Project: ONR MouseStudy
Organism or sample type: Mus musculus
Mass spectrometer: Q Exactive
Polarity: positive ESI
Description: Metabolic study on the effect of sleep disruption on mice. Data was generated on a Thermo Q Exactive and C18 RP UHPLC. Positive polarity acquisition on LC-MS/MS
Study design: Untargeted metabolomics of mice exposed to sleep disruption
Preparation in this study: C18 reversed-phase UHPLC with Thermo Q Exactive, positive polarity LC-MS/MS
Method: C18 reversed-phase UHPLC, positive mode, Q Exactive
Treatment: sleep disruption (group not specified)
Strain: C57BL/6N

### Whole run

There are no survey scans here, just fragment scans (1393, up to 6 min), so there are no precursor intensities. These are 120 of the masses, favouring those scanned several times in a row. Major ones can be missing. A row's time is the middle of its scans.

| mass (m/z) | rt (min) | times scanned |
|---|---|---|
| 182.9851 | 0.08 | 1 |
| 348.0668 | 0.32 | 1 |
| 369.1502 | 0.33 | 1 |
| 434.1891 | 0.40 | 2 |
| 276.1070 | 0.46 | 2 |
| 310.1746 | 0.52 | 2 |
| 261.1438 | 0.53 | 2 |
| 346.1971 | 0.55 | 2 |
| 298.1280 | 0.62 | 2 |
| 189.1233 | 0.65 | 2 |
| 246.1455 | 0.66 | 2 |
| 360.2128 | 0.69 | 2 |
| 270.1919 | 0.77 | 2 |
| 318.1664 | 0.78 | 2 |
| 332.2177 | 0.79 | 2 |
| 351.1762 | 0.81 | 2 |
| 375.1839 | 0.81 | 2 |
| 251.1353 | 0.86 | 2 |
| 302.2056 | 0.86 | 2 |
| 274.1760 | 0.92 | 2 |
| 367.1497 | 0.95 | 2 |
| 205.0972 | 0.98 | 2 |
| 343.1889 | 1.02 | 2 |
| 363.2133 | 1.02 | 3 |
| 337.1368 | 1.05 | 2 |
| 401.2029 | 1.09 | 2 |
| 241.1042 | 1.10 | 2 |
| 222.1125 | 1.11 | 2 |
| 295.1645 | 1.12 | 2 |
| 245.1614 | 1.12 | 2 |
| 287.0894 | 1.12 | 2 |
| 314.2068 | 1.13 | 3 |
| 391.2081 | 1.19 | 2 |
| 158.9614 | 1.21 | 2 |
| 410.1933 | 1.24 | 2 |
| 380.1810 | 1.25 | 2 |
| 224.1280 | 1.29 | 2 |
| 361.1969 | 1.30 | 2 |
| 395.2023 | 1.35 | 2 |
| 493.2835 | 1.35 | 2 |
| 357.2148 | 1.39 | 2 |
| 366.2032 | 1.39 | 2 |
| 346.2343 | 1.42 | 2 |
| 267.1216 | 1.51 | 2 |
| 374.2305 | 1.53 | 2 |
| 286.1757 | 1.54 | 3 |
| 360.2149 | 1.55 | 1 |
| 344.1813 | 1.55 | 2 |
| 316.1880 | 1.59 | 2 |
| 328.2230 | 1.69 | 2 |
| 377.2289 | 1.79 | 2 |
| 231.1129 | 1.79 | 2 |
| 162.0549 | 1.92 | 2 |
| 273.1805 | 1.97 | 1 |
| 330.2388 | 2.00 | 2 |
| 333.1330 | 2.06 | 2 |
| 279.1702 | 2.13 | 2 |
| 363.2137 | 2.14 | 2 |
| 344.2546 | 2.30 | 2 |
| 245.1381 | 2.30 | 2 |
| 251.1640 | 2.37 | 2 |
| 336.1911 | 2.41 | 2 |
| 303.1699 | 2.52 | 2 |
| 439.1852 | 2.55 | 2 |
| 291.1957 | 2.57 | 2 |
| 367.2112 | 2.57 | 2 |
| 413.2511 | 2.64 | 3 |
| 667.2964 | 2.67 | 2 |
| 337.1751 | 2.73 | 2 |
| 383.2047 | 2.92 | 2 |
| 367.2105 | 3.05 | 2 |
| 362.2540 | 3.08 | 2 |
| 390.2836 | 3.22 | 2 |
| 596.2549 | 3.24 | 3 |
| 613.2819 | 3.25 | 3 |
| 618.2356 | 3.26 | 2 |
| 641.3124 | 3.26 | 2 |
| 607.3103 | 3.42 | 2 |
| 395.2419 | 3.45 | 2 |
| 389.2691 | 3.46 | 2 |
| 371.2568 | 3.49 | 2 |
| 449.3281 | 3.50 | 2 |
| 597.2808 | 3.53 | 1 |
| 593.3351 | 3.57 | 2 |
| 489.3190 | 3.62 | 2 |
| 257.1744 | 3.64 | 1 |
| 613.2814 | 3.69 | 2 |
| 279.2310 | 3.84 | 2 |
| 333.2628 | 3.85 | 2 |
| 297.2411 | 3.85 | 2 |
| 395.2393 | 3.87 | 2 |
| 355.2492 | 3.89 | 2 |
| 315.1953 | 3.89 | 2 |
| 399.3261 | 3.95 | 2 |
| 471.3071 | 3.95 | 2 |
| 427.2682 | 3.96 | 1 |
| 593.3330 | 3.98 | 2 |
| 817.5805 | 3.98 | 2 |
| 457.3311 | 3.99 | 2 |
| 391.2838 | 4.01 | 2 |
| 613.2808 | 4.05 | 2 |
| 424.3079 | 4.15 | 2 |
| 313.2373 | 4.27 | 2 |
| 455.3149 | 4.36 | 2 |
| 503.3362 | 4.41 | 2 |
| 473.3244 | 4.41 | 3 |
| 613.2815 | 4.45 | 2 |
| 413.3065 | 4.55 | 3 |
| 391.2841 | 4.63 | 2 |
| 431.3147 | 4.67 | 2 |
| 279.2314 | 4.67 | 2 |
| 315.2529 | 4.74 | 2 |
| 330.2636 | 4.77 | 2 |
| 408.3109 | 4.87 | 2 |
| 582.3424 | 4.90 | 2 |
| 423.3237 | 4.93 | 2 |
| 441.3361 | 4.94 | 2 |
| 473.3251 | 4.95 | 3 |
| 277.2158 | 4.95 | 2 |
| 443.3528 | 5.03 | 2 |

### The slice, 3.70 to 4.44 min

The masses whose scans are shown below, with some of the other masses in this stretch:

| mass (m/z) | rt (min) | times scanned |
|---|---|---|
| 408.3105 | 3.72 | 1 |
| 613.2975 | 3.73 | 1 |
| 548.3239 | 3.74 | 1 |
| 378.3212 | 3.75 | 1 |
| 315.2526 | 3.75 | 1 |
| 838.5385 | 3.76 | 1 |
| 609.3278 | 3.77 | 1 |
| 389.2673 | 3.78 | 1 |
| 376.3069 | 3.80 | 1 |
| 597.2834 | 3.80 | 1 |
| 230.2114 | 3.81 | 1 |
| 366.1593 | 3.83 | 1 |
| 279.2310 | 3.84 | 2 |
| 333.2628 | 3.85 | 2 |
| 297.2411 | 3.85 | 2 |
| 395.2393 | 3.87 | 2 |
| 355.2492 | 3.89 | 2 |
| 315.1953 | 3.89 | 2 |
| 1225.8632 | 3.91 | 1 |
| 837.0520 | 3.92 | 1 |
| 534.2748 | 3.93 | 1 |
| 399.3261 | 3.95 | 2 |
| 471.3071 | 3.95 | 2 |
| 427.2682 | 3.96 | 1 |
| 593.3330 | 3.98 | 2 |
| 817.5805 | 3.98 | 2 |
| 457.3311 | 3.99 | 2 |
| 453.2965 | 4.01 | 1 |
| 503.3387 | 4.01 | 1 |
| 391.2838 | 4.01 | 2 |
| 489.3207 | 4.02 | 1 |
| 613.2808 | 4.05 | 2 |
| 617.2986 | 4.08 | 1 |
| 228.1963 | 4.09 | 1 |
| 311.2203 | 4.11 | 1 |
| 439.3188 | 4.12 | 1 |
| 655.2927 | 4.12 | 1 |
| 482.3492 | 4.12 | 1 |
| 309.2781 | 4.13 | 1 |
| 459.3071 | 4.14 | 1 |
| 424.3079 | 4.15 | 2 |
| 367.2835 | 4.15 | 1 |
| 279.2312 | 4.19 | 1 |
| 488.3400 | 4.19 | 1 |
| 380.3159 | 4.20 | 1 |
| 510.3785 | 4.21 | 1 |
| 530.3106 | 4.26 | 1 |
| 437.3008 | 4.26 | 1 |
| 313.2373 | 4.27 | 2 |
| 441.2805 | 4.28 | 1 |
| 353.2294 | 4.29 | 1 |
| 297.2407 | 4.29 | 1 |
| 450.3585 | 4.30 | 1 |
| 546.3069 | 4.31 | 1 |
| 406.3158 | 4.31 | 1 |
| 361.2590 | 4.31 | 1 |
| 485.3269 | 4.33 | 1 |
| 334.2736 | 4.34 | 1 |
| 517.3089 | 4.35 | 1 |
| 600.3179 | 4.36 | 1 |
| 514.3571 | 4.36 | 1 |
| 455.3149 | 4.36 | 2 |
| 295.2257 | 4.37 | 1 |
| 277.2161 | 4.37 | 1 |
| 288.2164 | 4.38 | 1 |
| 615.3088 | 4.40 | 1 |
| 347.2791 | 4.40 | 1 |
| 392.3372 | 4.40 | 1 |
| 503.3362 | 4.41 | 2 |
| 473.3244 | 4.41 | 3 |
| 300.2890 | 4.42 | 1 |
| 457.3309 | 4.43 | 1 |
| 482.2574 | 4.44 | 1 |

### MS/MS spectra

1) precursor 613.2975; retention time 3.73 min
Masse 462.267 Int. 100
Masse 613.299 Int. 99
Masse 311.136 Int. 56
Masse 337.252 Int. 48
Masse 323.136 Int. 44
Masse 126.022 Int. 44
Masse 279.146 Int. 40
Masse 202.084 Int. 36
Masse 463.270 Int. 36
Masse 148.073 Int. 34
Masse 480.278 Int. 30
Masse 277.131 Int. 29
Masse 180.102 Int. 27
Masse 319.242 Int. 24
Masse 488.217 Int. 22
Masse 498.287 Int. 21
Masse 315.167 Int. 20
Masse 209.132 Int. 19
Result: Unknown.

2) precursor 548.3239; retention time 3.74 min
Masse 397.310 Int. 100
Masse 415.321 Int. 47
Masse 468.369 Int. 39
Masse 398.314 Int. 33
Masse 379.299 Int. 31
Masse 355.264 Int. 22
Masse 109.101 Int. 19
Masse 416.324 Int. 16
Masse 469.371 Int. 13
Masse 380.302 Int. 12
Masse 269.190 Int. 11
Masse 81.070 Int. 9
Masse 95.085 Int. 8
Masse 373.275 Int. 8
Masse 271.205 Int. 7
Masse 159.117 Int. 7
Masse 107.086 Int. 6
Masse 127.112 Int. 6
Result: Tentative composition C27H50NO8S+.

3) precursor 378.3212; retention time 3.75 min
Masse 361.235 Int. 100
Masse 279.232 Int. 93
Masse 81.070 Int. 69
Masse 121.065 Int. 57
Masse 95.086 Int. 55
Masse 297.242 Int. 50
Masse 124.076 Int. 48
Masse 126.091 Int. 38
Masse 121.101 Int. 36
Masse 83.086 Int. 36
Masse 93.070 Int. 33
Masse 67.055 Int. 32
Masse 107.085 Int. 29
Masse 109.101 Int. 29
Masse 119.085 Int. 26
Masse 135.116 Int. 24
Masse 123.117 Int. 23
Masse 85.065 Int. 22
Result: Small ions: 135.116 C10H15+, 123.117 C9H15+, 121.101 C9H13+, 119.085 C9H11+, 109.101 C8H13+, 107.085 C8H11+, 95.086 C7H11+, 93.070 C7H9+, 83.086 C6H11+, 81.070 C6H9+, 67.055 C5H7+.

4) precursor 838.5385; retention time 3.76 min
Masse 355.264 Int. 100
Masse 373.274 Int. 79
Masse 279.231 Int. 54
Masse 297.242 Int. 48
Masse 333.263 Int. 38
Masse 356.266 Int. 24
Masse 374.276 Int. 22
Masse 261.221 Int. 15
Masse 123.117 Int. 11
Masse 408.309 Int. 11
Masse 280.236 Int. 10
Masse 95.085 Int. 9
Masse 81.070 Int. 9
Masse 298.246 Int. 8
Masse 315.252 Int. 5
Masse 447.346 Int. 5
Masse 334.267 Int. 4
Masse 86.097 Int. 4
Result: Small ions: 123.117 C9H15+, 95.085 C7H11+, 81.070 C6H9+.

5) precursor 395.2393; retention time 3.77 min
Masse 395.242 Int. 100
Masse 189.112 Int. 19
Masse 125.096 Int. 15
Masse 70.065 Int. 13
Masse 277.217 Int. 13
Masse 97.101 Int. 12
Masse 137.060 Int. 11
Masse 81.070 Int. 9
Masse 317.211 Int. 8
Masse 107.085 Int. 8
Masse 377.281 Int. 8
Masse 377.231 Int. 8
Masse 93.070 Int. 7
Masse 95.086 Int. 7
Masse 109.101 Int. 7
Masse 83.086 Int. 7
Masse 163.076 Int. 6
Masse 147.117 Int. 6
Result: Precursor loses H2O to 377.231. Small ions: 147.117 C11H15+, 109.101 C8H13+, 107.085 C8H11+, 97.101 C7H13+, 95.086 C7H11+, 93.070 C7H9+, 83.086 C6H11+, 81.070 C6H9+, 70.065 C4H8N+.

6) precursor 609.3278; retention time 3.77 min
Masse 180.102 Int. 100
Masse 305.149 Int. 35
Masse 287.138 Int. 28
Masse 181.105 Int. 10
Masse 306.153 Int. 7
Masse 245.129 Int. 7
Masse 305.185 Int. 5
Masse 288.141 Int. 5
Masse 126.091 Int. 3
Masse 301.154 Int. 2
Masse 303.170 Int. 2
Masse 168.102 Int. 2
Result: Tentative composition C33H45N4O7+. Likely class: Tetrapyrroles and derivatives.
Annotated peaks:
180.102: C10H14NO2+
245.129: C14H17N2O2+
287.138: C16H19N2O3+
305.149: C16H21N2O4+
305.185: C17H25N2O3+

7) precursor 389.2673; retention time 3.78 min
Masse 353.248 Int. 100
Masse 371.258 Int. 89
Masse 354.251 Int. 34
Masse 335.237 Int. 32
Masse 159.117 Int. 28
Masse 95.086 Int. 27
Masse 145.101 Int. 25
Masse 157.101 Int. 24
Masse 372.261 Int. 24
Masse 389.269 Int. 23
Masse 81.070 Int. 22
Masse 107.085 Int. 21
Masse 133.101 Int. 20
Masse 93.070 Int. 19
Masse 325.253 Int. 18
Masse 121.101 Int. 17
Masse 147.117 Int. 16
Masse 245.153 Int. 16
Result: Likely formula C24H40O6 ([M+H-2H2O]+, ion C24H37O4+). Likely class: Steroids and steroid derivatives.
Possible structures (probability):
3beta,7alpha,12alpha-Trihydroxychol-5-en-24-oic Acid, CC(CCC(=O)O)C1CCC2C3C(O)C=C4CC(O)CCC4(C)C3CC(O)C12C as [M+H-H2O]+ (0.11)
CC(CCC(=O)O)C1CCC2C3C(O)C(O)C4CC(O)CCC4(C)C3CC(O)C12C as [M+H-2H2O]+ (0.05)
CC(CCC(=O)O)C1CCC2C3C(=O)C(O)C4CC(O)CCC4(C)C3CCC12C as [M+H-H2O]+ (0.04)
other (0.80)
Annotated peaks:
81.070: C6H9+
93.070: C7H9+
95.086: C7H11+
107.085: C8H11+
121.101: C9H13+
133.101: C10H13+
145.101: C11H13+
147.117: C11H15+
157.101: C12H13+
159.117: C12H15+
245.153: C16H21O2+
325.253: C23H33O+
335.237: C24H31O+
353.248: C24H33O2+
371.258: C24H35O3+
389.269: precursor

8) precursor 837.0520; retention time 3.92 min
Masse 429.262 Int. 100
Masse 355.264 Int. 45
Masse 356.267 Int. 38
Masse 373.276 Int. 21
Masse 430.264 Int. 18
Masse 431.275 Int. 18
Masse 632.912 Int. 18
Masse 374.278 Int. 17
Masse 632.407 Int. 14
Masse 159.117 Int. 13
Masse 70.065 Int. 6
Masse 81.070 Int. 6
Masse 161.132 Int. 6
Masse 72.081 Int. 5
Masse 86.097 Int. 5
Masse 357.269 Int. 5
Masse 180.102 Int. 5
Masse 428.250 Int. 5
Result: Small ions: 159.117 C12H15+, 86.097 C5H12N+, 81.070 C6H9+, 72.081 C4H10N+, 70.065 C4H8N+.

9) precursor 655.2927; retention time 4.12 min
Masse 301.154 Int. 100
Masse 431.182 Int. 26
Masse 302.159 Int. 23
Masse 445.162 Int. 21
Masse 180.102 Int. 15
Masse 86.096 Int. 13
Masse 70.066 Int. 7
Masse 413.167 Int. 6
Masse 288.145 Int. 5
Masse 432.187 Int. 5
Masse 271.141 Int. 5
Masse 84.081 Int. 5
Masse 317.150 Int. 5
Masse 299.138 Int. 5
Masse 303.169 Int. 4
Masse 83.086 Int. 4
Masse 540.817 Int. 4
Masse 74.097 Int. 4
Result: Small ions: 86.096 C5H12N+, 84.081 C5H10N+, 70.066 C4H8N+.

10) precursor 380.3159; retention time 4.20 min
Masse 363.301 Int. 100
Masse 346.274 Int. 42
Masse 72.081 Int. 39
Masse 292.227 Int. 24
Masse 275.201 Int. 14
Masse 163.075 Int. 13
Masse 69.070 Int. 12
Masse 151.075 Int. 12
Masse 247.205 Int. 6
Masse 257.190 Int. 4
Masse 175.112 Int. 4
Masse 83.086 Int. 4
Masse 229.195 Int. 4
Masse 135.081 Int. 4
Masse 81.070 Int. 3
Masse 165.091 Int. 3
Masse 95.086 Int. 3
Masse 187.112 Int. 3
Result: Tentative composition C23H42NO3+.
Annotated peaks:
69.070: C5H9+
72.081: C4H10N+
83.086: C6H11+
151.075: C9H11O2+
163.075: C10H11O2+
175.112: C12H15O+
247.205: C17H27O+
292.227: C18H30NO2+
346.274: C22H36NO2+

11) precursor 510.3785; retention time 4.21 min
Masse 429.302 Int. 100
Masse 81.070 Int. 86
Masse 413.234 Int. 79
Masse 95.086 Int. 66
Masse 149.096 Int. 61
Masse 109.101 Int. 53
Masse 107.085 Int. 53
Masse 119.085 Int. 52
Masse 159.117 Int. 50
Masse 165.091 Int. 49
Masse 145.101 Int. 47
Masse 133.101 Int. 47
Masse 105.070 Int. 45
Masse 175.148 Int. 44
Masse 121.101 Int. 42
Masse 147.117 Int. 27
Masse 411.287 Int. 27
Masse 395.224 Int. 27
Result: Tentative composition C29H52NO6+.
Annotated peaks:
81.070: C6H9+
95.086: C7H11+
105.070: C8H9+
107.085: C8H11+
109.101: C8H13+
119.085: C9H11+
121.101: C9H13+
133.101: C10H13+
145.101: C11H13+
147.117: C11H15+
149.096: C10H13O+
159.117: C12H15+
165.091: C10H13O2+
175.148: C13H19+
411.287: C27H39O3+
429.302: C27H41O4+

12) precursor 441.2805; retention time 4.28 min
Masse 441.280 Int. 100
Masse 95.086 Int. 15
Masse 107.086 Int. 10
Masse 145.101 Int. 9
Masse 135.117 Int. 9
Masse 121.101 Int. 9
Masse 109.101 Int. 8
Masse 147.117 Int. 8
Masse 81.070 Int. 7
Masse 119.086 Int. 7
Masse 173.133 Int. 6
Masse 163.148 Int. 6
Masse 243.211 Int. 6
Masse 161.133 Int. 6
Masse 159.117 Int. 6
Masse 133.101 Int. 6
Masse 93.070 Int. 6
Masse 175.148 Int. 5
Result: Small ions: 173.133 C13H17+, 163.148 C12H19+, 161.133 C12H17+, 159.117 C12H15+, 147.117 C11H15+, 145.101 C11H13+, 135.117 C10H15+, 133.101 C10H13+, 121.101 C9H13+, 119.086 C9H11+, 109.101 C8H13+, 107.086 C8H11+, 95.086 C7H11+, 93.070 C7H9+, 81.070 C6H9+. Formula candidates: C31H37O2+ 0.08.

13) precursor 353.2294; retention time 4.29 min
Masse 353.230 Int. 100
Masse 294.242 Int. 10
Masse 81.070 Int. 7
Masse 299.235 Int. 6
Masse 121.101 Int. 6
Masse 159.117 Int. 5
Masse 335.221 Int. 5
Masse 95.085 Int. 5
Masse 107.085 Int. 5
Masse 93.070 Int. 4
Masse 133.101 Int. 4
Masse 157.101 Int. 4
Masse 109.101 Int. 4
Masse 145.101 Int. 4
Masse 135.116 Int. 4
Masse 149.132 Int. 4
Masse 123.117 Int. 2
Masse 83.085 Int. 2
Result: Tentative composition C18H34NaO5+.
Annotated peaks:
81.070: C6H9+
83.085: C6H11+
93.070: C7H9+
95.085: C7H11+
107.085: C8H11+
109.101: C8H13+
121.101: C9H13+
123.117: C9H15+
133.101: C10H13+
135.116: C10H15+
145.101: C11H13+
149.132: C11H17+
157.101: C12H13+
159.117: C12H15+
335.221: C18H32NaO4+
353.230: precursor

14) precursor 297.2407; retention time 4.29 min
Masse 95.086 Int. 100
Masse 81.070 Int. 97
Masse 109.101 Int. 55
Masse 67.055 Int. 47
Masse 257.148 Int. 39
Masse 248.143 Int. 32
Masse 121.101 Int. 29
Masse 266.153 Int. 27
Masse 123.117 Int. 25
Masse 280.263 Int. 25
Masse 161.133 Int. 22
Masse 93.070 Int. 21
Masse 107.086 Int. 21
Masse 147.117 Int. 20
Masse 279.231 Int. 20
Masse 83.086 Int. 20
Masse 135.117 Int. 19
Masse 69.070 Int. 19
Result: Tentatively the lipid FA 18:1;O2 (C18H34O4, [M+H-H2O]+).
Annotated peaks:
67.055: C5H7+
69.070: C5H9+
81.070: C6H9+
83.086: C6H11+
93.070: C7H9+
95.086: C7H11+
107.086: C8H11+
109.101: C8H13+
121.101: C9H13+
123.117: C9H15+
135.117: C10H15+
147.117: C11H15+
161.133: C12H17+
279.231: C18H31O2+

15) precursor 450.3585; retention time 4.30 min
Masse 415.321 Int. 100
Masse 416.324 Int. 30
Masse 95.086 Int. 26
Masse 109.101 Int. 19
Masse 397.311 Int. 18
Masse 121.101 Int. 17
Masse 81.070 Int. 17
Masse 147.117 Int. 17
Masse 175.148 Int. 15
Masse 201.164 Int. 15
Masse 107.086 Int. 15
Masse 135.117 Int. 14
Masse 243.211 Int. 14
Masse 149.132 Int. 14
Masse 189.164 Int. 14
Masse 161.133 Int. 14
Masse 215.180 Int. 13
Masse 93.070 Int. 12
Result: Likely formula C27H44O4 ([M+NH4]+, ion C27H48NO4+).
Annotated peaks:
81.070: C6H9+
93.070: C7H9+
95.086: C7H11+
107.086: C8H11+
109.101: C8H13+
121.101: C9H13+
135.117: C10H15+
147.117: C11H15+
149.132: C11H17+
161.133: C12H17+
175.148: C13H19+
189.164: C14H21+
201.164: C15H21+
215.180: C16H23+
243.211: C18H27+
397.311: C27H41O2+
415.321: C27H43O3+

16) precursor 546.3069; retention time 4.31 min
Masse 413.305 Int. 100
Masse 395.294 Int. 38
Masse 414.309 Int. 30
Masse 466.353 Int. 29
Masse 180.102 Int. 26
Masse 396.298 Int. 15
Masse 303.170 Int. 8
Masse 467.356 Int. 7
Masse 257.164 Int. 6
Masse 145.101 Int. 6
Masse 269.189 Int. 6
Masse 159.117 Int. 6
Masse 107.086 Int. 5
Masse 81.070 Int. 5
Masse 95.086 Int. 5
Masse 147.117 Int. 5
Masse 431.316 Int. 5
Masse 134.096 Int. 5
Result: The ion is C27H48NO8S+.

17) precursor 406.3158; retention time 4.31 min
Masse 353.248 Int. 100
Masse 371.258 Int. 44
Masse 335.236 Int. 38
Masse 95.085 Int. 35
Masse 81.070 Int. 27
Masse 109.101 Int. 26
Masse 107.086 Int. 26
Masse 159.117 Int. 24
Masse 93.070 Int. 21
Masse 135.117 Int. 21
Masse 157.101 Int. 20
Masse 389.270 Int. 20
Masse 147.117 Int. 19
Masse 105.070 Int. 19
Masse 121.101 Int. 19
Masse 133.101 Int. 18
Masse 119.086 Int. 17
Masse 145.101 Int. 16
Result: Small ions: 159.117 C12H15+, 157.101 C12H13+, 147.117 C11H15+, 145.101 C11H13+, 135.117 C10H15+, 133.101 C10H13+, 121.101 C9H13+, 119.086 C9H11+, 109.101 C8H13+, 107.086 C8H11+, 105.070 C8H9+, 95.085 C7H11+, 93.070 C7H9+, 81.070 C6H9+.

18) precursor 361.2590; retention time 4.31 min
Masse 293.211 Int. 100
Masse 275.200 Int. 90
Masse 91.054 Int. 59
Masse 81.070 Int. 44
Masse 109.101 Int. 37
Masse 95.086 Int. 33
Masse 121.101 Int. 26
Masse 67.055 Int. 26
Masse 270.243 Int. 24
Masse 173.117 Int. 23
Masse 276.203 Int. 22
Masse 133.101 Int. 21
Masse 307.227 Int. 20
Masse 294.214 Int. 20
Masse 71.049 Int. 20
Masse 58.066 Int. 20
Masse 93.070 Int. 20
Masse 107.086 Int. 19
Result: Tentatively the lipid FA 18:1;O4 methyl ester (C19H36O6, [M+H]+).
Annotated peaks:
67.055: C5H7+
71.049: C4H7O+
81.070: C6H9+
91.054: C7H7+
93.070: C7H9+
95.086: C7H11+
107.086: C8H11+
109.101: C8H13+
121.101: C9H13+
133.101: C10H13+
173.117: C9H17O3+
275.200: C18H27O2+
293.211: C18H29O3+
307.227: C19H31O3+

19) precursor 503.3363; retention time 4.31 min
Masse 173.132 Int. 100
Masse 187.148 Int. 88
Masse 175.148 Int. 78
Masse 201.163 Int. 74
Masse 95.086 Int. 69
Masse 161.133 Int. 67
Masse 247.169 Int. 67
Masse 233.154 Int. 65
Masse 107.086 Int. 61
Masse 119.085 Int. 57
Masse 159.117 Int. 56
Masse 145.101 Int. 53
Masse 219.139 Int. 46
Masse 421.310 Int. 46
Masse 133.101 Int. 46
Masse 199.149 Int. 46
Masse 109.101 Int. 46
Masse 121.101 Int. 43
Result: Formula C30H46O6, ion [M+H]+. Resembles ilexgeninA (O=C(O)C12CCC(C)C(C)(O)C1C1=CCC3C4(C)CCC(O)C(C)(C(=O)O)C4CCC3(C)C1(C)CC2) but not peak for peak; possibly an isomer.
Annotated peaks:
95.086: C7H11+
107.086: C8H11+
109.101: C8H13+
119.085: C9H11+
121.101: C9H13+
133.101: C10H13+
145.101: C11H13+
159.117: C12H15+
161.133: C12H17+
173.132: C13H17+
175.148: C13H19+
187.148: C14H19+
199.149: C15H19+
201.163: C15H21+
219.139: C14H19O2+
247.169: C16H23O2+
421.310: C29H41O2+

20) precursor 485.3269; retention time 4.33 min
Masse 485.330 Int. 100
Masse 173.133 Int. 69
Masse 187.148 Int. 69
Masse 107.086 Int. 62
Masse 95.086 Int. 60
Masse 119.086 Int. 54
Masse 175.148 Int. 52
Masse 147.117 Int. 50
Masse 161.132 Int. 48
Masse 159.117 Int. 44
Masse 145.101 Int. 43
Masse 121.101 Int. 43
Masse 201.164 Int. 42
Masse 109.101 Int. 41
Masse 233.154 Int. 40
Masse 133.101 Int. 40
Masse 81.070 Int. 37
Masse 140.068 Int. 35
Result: Appears at about the same time as scan 19, and the two masses fit one molecule, C30H46O6, as [M+H]+ there and [M+H-H2O]+ here. Going by this scan only: Small ions: 173.133 C13H17+, 161.132 C12H17+, 159.117 C12H15+, 147.117 C11H15+, 145.101 C11H13+, 133.101 C10H13+, 121.101 C9H13+, 119.086 C9H11+, 109.101 C8H13+, 107.086 C8H11+, 95.086 C7H11+, 81.070 C6H9+.

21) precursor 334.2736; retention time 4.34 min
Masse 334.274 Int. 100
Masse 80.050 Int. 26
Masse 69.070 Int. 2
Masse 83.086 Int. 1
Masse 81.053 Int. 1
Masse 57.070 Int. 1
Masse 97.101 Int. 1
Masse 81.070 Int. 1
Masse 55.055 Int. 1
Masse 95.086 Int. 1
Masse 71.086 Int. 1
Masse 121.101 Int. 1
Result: Likely 16-pyridin-1-ium-1-ylhexadecanoic acid, O=C(O)CCCCCCCCCCCCCCC[n+]1ccccc1 or a close isomer (C21H36NO2, [M]+).
Annotated peaks:
57.070: C4H9+
69.070: C5H9+
80.050: C5H6N+
83.086: C6H11+
334.274: precursor

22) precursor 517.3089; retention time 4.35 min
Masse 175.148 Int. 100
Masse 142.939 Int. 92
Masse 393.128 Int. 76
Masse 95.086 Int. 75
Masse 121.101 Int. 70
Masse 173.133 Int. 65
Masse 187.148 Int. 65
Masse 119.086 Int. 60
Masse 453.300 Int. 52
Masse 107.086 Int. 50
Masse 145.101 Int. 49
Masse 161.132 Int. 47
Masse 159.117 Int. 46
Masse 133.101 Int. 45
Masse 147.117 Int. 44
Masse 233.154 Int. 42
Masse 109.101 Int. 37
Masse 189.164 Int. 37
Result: Small ions: 173.133 C13H17+, 161.132 C12H17+, 159.117 C12H15+, 147.117 C11H15+, 145.101 C11H13+, 133.101 C10H13+, 121.101 C9H13+, 119.086 C9H11+, 109.101 C8H13+, 107.086 C8H11+, 95.086 C7H11+.

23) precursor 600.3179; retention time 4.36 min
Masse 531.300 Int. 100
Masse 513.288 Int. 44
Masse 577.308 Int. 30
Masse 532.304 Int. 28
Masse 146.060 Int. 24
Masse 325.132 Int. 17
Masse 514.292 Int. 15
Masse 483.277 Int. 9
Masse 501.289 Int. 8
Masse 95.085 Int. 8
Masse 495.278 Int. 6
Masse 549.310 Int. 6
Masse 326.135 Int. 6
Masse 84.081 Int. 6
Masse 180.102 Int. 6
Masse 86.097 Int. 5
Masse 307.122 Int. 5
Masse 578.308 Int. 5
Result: Small ions: 95.085 C7H11+, 86.097 C5H12N+, 84.081 C5H10N+. Formula candidates: C33H46NO9+ 0.10.

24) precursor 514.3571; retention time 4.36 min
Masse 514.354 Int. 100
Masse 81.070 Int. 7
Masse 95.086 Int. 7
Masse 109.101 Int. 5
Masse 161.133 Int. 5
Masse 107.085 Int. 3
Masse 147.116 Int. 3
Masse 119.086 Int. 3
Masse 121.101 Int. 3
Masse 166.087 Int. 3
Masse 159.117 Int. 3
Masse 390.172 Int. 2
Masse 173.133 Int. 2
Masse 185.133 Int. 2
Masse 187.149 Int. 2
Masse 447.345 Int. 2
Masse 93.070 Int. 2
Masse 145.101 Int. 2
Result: Small ions: 173.133 C13H17+, 161.133 C12H17+, 159.117 C12H15+, 147.116 C11H15+, 145.101 C11H13+, 121.101 C9H13+, 119.086 C9H11+, 109.101 C8H13+, 107.085 C8H11+, 95.086 C7H11+, 93.070 C7H9+, 81.070 C6H9+. Formula candidates: C24H52NO10+ 0.22; C28H52NO5S+ 0.16.

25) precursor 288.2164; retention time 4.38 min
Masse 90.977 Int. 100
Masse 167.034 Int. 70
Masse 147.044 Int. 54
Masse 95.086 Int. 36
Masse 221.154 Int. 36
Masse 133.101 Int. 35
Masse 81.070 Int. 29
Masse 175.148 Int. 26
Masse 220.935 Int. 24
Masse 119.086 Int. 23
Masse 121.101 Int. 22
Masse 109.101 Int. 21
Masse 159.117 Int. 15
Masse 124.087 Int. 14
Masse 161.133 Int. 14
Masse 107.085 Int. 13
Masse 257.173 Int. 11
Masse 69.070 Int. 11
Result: Tentative composition C15H30NO4+.
Annotated peaks:
69.070: C5H9+
81.070: C6H9+
95.086: C7H11+
107.085: C8H11+
109.101: C8H13+
119.086: C9H11+
121.101: C9H13+
133.101: C10H13+
159.117: C12H15+
161.133: C12H17+
175.148: C13H19+
221.154: C14H21O2+

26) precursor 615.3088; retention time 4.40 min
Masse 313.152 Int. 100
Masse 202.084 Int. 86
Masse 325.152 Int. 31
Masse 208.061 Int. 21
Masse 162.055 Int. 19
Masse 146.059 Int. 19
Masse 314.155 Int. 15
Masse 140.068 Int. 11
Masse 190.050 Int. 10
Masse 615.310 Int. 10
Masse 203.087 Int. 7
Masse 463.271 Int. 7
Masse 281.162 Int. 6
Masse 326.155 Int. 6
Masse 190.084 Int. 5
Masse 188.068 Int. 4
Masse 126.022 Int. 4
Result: Likely Urobilinogen, CCC1=C(C)C(Cc2[nH]c(Cc3[nH]c(CC4NC(=O)C(C)=C4CC)c(C)c3CCC(=O)O)c(CCC(=O)O)c2C)NC1=O (C33H44N4O6, [M+Na]+).
Possible structures for C33H44N4O6 [M+Na]+ (probability):
Urobilinogen, CCC1=C(C)C(Cc2[nH]c(Cc3[nH]c(CC4NC(=O)C(C)=C4CC)c(C)c3CCC(=O)O)c(CCC(=O)O)c2C)NC1=O (0.71)
CCC1=C(C)C(Cc2[nH]c(Cc3[nH]c(CC4NC(=O)C(CC)=C4C)c(C)c3CCC(=O)O)c(CCC(=O)O)c2C)NC1=O (0.08)
other (0.21)
Annotated peaks:
140.068: C5H11NNaO2+
162.055: C9H8NO2+
190.050: C10H8NO3+
190.084: C9H13NNaO2+
202.084: C10H13NNaO2+
208.061: C10H10NO4+
615.310: precursor

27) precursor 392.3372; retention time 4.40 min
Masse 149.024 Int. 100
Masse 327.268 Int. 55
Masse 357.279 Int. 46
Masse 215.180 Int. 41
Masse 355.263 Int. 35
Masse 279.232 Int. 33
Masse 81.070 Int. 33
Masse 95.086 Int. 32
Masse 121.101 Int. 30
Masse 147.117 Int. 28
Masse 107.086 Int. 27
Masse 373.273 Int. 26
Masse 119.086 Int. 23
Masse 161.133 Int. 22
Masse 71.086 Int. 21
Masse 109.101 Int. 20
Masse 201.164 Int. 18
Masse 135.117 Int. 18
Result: Small ions: 161.133 C12H17+, 147.117 C11H15+, 135.117 C10H15+, 121.101 C9H13+, 119.086 C9H11+, 109.101 C8H13+, 107.086 C8H11+, 95.086 C7H11+, 81.070 C6H9+, 71.086 C5H11+.

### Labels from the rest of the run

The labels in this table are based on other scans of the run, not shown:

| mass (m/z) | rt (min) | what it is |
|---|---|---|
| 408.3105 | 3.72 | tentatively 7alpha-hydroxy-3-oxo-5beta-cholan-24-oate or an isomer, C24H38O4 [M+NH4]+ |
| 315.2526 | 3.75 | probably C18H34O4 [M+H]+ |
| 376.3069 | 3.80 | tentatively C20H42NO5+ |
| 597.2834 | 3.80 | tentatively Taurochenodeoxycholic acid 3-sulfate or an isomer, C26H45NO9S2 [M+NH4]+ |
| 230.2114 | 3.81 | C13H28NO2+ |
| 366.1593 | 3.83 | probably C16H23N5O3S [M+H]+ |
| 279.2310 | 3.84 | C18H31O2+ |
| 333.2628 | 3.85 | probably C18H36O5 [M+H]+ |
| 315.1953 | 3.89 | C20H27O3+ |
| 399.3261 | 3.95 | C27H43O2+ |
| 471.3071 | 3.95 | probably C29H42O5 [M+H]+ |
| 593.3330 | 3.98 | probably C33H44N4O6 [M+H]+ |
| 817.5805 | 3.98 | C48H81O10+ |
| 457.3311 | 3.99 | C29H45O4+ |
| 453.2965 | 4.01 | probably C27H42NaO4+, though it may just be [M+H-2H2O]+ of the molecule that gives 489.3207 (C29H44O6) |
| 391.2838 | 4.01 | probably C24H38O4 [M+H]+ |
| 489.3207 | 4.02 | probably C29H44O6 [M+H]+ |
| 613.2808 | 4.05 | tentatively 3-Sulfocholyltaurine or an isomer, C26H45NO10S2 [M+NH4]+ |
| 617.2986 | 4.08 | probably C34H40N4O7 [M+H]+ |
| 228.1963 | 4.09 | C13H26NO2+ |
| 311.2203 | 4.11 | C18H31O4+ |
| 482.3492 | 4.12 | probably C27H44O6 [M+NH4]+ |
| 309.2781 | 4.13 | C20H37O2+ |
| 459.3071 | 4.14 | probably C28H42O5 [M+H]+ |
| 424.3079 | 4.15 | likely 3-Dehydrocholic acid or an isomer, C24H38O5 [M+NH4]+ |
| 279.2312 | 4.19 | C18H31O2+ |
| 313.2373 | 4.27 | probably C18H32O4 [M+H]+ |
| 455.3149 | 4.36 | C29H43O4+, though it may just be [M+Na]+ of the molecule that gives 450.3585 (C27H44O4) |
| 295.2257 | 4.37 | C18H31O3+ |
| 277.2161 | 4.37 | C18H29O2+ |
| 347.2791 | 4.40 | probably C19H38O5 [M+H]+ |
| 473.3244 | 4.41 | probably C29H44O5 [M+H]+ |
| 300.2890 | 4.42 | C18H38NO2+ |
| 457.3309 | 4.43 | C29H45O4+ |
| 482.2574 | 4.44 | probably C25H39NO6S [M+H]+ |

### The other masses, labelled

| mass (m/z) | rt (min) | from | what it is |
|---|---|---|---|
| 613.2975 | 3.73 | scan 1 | unlabelled |
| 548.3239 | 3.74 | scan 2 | tentatively C27H50NO8S+ |
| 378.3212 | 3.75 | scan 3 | unlabelled |
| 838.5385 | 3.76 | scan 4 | unlabelled |
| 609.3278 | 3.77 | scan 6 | tentatively C33H45N4O7+ |
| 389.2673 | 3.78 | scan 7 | probably C24H40O6 [M+H-2H2O]+ |
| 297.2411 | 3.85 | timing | probably [M+H-2H2O]+ of the molecule that gives 333.2628 (C18H36O5) |
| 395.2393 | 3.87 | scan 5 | unlabelled |
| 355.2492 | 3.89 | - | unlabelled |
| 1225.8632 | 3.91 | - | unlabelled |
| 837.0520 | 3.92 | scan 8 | unlabelled |
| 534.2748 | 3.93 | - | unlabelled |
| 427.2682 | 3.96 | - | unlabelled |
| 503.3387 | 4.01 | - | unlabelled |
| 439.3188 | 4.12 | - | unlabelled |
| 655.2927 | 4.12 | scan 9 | unlabelled |
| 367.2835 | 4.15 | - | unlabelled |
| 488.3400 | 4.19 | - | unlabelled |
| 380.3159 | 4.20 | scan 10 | tentatively C23H42NO3+ |
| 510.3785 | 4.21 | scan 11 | tentatively C29H52NO6+ |
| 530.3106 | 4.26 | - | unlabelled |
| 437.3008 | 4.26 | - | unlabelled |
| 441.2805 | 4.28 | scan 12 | unlabelled |
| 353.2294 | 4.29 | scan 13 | tentatively C18H34NaO5+ |
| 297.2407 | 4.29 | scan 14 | tentatively FA 18:1;O2, C18H34O4 [M+H-H2O]+ |
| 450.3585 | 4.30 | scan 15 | probably C27H44O4 [M+NH4]+ |
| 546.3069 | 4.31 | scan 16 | probably C27H48NO8S+ |
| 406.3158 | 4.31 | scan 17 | unlabelled |
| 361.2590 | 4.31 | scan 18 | tentatively FA 18:1;O4 methyl ester, C19H36O6 [M+H]+ |
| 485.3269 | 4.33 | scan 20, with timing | probably [M+H-H2O]+ of the molecule that gives 503.3362 (tentatively ilexgeninA or an isomer) |
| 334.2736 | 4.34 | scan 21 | likely 16-pyridin-1-ium-1-ylhexadecanoic acid or an isomer, C21H36NO2 [M]+ |
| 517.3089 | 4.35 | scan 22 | unlabelled |
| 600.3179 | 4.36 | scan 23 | unlabelled |
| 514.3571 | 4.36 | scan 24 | unlabelled |
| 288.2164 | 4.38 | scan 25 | tentatively C15H30NO4+ |
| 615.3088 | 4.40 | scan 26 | likely Urobilinogen, C33H44N4O6 [M+Na]+ |
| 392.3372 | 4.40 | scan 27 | unlabelled |
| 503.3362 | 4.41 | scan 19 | tentatively ilexgeninA or an isomer, C30H46O6 [M+H]+ |

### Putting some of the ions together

- At 3.85 min, 2 masses probably come from one molecule, C18H36O5: 333.2628 [M+H]+ and 297.2411 [M+H-2H2O]+.
- At 4.41 min, 2 masses probably come from one molecule, tentatively ilexgeninA or an isomer (C30H46O6): 503.3362 [M+H]+ and 485.3269 [M+H-H2O]+.